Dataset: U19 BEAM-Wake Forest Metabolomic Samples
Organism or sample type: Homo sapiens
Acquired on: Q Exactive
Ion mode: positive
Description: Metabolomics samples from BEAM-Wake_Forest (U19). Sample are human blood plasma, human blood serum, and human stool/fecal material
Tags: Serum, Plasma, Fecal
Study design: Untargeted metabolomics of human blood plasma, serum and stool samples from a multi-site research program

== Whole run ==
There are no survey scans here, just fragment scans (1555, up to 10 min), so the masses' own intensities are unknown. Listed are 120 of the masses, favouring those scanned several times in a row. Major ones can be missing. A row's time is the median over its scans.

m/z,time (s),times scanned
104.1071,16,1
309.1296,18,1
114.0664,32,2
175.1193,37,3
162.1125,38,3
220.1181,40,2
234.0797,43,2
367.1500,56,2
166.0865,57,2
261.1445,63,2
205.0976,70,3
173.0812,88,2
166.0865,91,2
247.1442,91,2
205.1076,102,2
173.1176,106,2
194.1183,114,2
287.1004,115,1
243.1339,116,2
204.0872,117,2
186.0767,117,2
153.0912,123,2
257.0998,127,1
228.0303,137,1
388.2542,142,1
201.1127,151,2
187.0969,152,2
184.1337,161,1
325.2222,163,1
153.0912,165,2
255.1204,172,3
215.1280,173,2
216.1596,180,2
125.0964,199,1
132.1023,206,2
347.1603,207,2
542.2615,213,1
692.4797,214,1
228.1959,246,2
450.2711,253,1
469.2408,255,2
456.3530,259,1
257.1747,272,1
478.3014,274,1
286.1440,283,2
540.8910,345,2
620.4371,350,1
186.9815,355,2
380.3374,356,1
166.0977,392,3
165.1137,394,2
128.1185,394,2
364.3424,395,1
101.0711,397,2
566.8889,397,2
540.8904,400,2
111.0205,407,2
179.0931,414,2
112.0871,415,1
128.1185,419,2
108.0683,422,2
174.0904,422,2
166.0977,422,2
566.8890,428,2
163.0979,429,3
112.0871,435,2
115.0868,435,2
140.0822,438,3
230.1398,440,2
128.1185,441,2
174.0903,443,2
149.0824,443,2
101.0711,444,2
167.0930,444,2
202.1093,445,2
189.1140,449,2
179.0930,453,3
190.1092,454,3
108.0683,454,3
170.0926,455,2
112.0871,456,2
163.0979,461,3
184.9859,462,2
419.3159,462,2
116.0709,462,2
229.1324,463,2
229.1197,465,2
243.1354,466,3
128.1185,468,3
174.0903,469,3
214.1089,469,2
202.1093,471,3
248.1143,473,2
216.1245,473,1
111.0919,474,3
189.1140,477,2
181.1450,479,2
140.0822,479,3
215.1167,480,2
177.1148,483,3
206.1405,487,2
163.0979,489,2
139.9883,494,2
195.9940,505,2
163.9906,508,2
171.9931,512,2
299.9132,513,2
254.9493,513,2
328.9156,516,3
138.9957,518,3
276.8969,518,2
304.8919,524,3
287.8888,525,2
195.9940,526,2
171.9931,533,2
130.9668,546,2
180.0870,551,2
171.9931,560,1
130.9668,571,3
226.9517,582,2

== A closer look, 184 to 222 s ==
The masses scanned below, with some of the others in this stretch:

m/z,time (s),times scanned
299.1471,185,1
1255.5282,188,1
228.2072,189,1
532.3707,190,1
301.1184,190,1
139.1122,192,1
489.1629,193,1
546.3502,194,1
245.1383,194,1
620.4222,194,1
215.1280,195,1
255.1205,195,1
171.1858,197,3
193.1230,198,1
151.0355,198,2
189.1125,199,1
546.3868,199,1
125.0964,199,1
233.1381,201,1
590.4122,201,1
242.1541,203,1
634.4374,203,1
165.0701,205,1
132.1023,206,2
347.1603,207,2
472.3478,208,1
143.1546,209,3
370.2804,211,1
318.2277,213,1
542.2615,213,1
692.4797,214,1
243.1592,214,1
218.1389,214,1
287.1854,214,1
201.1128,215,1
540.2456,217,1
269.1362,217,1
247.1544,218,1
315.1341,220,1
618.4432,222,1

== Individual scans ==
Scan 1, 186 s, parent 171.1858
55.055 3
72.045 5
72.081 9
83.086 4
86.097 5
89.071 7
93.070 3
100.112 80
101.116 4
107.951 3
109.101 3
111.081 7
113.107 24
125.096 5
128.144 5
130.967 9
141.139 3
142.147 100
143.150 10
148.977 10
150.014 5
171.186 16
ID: C10H23N2+; most likely C10H22N2 as [M+H]+. No structure assigned.
Peaks: 171.186: C10H23N2+ precursor | 128.144: C8H18N+ loss of C2H5N | 113.107: C6H13N2+ loss of C4H10 | 100.112: C6H14N+ loss of C4H9N | 86.097: C5H12N+ loss of C5H11N | 72.081: C4H10N+ loss of C6H13N
Ranked candidates for C10H22N2 [M+H]+: N,N,N',N'-tetraethylethene-1,2-diamine, CCN(C=CN(CC)CC)CC, p=17% | other, p=83%

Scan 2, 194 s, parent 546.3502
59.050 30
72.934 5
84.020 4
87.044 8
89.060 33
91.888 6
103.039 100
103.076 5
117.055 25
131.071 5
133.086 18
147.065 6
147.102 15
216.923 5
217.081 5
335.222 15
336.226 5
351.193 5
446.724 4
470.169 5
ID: C24H52NO12+; most likely C24H48O12 as [M+NH4]+. No structure assigned.
Peaks: 147.102: C7H15O3+ | 147.065: C6H11O4+ | 133.086: C6H13O3+ | 131.071: C6H11O3+ | 117.055: C5H9O3+ | 103.076: C5H11O2+ | 103.039: C4H7O3+ | 89.060: C4H9O2+ | 87.044: C4H7O2+ | 59.050: C3H7O+
Ranked candidates for C24H48O12 [M+NH4]+: CC(C)(C)OC(=O)COCCOCCOCCOCCOCCOCCOCCOCCOCCO, p=16% | COCCOCCOCCOCCOCCOCCOCCOCCOCCOCC(=O)OC(C)C (in silico), p=5% | other, p=79%

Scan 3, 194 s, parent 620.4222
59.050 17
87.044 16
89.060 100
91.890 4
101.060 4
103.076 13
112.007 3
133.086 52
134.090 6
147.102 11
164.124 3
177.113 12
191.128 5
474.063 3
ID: C28H62NO13+; most likely C28H58O13 as [M+NH4]+. No structure assigned. Class: Organooxygen compounds.
Peaks: 191.128: C9H19O4+ | 177.113: C8H17O4+ | 147.102: C7H15O3+ | 133.086: C6H13O3+ | 103.076: C5H11O2+ | 101.060: C5H9O2+ | 89.060: C4H9O2+ | 87.044: C4H7O2+ | 59.050: C3H7O+

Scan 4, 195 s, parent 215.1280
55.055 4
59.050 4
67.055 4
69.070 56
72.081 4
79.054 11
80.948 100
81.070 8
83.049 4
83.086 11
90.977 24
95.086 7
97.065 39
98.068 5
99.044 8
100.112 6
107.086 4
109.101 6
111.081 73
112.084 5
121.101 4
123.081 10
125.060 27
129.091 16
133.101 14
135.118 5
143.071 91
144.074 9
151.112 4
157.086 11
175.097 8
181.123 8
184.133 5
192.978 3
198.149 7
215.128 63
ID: Tentative composition C11H19O4+.
Peaks: 215.128: C11H19O4+ precursor | 175.097: C8H15O4+ loss of C3H4 | 157.086: C8H13O3+ loss of C3H6O | 151.112: C10H15O+ loss of CH2O2 + H2O | 143.071: C7H11O3+ loss of C4H8O | 135.118: C10H15+ loss of CH4O4 | 133.101: C10H13+ | 129.091: C7H13O2+ loss of C4H6O2 | 125.060: C7H9O2+ loss of C4H10O2 | 123.081: C8H11O+ loss of C3H8O3 | 111.081: C7H11O+ loss of C4H8O3 | 109.101: C8H13+ loss of C3H6O4 | 107.086: C8H11+ loss of C3H8O4 | 99.044: C5H7O2+ loss of C6H12O2 | 97.065: C6H9O+ loss of C5H10O3 | 95.086: C7H11+ loss of C4H8O4 | 83.086: C6H11+ loss of C5H8O4 | 83.049: C5H7O+ loss of C6H12O3 | 81.070: C6H9+ loss of C5H10O4 | 79.054: C6H7+ loss of C5H12O4 | 69.070: C5H9+ loss of C6H10O4 | 67.055: C5H7+ loss of C6H12O4

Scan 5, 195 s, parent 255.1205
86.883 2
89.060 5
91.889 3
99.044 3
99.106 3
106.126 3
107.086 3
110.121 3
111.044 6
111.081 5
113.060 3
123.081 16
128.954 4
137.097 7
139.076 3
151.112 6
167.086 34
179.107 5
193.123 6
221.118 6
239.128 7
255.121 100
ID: Low-mass fragments fit 113.060 C6H9O2+, 111.081 C7H11O+, 99.044 C5H7O2+, 89.060 C4H9O2+. Formula: undetermined. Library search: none.

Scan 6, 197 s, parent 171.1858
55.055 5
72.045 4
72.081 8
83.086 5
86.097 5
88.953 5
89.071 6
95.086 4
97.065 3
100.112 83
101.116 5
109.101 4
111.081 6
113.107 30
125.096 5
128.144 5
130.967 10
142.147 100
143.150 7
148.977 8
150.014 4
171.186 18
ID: C10H23N2+; most likely C10H22N2 as [M+H]+. No structure assigned.
Peaks: 171.186: C10H23N2+ precursor | 128.144: C8H18N+ loss of C2H5N | 113.107: C6H13N2+ loss of C4H10 | 100.112: C6H14N+ loss of C4H9N | 86.097: C5H12N+ loss of C5H11N | 83.086: C6H11+ loss of C4H12N2 | 72.081: C4H10N+ loss of C6H13N | 55.055: C4H7+ loss of C6H16N2
Ranked candidates for C10H22N2 [M+H]+: N,N,N',N'-tetraethylethene-1,2-diamine, CCN(C=CN(CC)CC)CC, p=17% | other, p=83%

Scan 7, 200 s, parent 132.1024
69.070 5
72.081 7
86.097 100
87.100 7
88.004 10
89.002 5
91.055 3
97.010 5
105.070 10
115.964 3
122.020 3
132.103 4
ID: [M+H]+ of C6H13NO2; a weak lead is Leucine, CC(C)CC(N)C(=O)O or something close to it. Class: Carboxylic acids and derivatives.
Peaks: 132.103: C6H14NO2+ precursor | 86.097: C5H12N+ loss of CH2O2 | 72.081: C4H10N+ loss of C2H4O2 | 69.070: C5H9+ loss of CH5NO2

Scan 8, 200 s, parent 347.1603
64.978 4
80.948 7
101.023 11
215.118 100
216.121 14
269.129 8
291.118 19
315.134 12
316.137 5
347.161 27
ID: C18H23N2O5+; most likely C18H22N2O5 as [M+H]+. No structure assigned.
Peaks: 347.161: C18H23N2O5+ precursor | 315.134: C17H19N2O4+ loss of CH4O | 269.129: C16H17N2O2+ loss of C2H6O3 | 215.118: C13H15N2O+ loss of C5H8O4 | 101.023: C4H5O3+

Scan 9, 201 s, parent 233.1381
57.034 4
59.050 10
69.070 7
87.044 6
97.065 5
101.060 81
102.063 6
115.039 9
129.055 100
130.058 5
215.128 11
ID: C11H21O5+; most likely C11H20O5 as [M+H]+. No structure assigned.
Peaks: 215.128: C11H19O4+ loss of H2O | 129.055: C6H9O3+ loss of C5H12O2 | 115.039: C5H7O3+ loss of C6H14O2 | 101.060: C5H9O2+ loss of C6H12O3 | 97.065: C6H9O+ loss of C5H12O4 | 87.044: C4H7O2+ loss of C7H14O3 | 69.070: C5H9+ loss of C6H12O5 | 59.050: C3H7O+ loss of C8H14O4

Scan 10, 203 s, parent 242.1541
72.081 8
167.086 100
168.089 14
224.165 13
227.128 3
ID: Ion formula C16H20NO+; adduct and structure open. Class: Benzene and substituted derivatives.
Peaks: 167.086: C13H11+ loss of C3H9NO | 72.081: C4H10N+ loss of C12H10O

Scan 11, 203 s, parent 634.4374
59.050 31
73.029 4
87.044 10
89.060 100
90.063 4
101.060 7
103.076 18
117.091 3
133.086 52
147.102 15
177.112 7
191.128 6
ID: C29H64NO13+; most likely C29H60O13 as [M+NH4]+. No structure assigned. Class: Organooxygen compounds.
Peaks: 191.128: C9H19O4+ | 177.112: C8H17O4+ | 147.102: C7H15O3+ | 133.086: C6H13O3+ | 103.076: C5H11O2+ | 101.060: C5H9O2+ | 89.060: C4H9O2+ | 87.044: C4H7O2+ | 73.029: C3H5O2+ | 59.050: C3H7O+

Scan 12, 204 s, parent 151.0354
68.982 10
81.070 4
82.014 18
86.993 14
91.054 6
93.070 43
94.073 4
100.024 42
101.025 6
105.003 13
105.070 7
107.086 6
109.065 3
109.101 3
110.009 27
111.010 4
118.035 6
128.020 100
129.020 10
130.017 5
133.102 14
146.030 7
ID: Likely magnesium adduct ion: MgC5H7N2O2+.

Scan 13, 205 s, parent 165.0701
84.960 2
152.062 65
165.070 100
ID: Ion formula C13H9+; adduct and structure open.
Peaks: 165.070: C13H9+ precursor | 152.062: C12H8+•
Ranked candidates for C13H10O [M+H-H2O]+: Benzophenone, O=C(c1ccccc1)c1ccccc1, p=22% | Xanthene, c1ccc2c(c1)Cc1ccccc1O2, p=5% | Fluorenol, OC1c2ccccc2-c2ccccc21, p=5% | 2-[(E)-non-1-en-3,5,7-triynyl]-2,3-dihydrofuran, CC#CC#CC#CC=CC1CC=CO1, p=4% | other, p=64%

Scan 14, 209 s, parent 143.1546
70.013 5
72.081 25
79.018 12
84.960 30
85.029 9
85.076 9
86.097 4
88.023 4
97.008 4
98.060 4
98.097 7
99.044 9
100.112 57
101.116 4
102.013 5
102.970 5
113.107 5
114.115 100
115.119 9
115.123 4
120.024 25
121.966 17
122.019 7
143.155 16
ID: C8H19N2+; most likely C8H18N2 as [M+H]+. No structure assigned.
Peaks: 143.155: C8H19N2+ precursor | 113.107: C6H13N2+ loss of C2H6 | 100.112: C6H14N+ loss of C2H5N | 98.097: C6H12N+ loss of C2H7N | 86.097: C5H12N+ loss of C3H7N | 85.076: C4H9N2+ loss of C4H10 | 72.081: C4H10N+ loss of C4H9N

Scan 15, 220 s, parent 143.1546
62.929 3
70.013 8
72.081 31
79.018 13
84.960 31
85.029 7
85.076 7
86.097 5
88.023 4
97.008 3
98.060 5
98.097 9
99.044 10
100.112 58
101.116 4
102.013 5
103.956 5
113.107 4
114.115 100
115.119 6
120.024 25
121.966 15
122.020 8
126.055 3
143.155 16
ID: C8H19N2+; most likely C8H18N2 as [M+H]+. No structure assigned.
Peaks: 143.155: C8H19N2+ precursor | 113.107: C6H13N2+ loss of C2H6 | 100.112: C6H14N+ loss of C2H5N | 98.097: C6H12N+ loss of C2H7N | 86.097: C5H12N+ loss of C3H7N | 85.076: C4H9N2+ loss of C4H10 | 72.081: C4H10N+ loss of C4H9N

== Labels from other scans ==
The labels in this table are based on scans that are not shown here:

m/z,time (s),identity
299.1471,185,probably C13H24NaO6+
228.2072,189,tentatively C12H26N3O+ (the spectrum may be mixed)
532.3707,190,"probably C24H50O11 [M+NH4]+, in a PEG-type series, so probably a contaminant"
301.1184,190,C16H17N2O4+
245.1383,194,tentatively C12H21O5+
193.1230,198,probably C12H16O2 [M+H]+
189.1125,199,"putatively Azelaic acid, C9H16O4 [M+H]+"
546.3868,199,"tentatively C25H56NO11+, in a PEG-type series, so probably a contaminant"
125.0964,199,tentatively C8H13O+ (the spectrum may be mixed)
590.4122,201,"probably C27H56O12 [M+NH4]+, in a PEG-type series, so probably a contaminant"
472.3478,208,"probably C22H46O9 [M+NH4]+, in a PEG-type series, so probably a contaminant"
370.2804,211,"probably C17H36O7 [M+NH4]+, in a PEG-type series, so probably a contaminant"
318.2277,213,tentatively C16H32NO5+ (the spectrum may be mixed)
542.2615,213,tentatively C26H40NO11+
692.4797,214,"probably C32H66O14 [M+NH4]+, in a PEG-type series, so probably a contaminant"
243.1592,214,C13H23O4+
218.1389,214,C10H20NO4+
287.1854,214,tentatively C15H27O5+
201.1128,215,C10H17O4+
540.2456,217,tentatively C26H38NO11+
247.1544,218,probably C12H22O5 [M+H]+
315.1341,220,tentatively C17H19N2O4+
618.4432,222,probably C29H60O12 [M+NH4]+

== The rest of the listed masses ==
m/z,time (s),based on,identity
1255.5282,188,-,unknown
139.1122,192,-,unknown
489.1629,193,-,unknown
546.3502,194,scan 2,probably C24H48O12 [M+NH4]+
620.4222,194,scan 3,"probably C28H58O13 [M+NH4]+, in a PEG-type series, so probably a contaminant"
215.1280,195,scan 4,tentatively C11H19O4+
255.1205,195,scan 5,unknown
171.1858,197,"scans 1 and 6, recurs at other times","probably C10H22N2 [M+H]+ (perhaps background, or a peak's tail)"
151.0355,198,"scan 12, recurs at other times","probably a magnesium adduct ion (perhaps background, or a peak's tail)"
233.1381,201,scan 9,probably C11H20O5 [M+H]+
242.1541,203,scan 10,C16H20NO+
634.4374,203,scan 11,"probably C29H60O13 [M+NH4]+, in a PEG-type series, so probably a contaminant"
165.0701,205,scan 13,C13H9+
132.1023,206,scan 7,"tentatively Leucine or an isomer, C6H13NO2 [M+H]+"
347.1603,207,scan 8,probably C18H22N2O5 [M+H]+
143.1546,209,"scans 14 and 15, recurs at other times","probably C8H18N2 [M+H]+ (perhaps background, or a peak's tail)"
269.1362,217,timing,probably [M+Na]+ of the molecule that gives 247.1544 (C12H22O5)

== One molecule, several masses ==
- At 218 s, 2 masses probably come from one molecule, C12H22O5: 247.1544 [M+H]+ and 269.1362 [M+Na]+.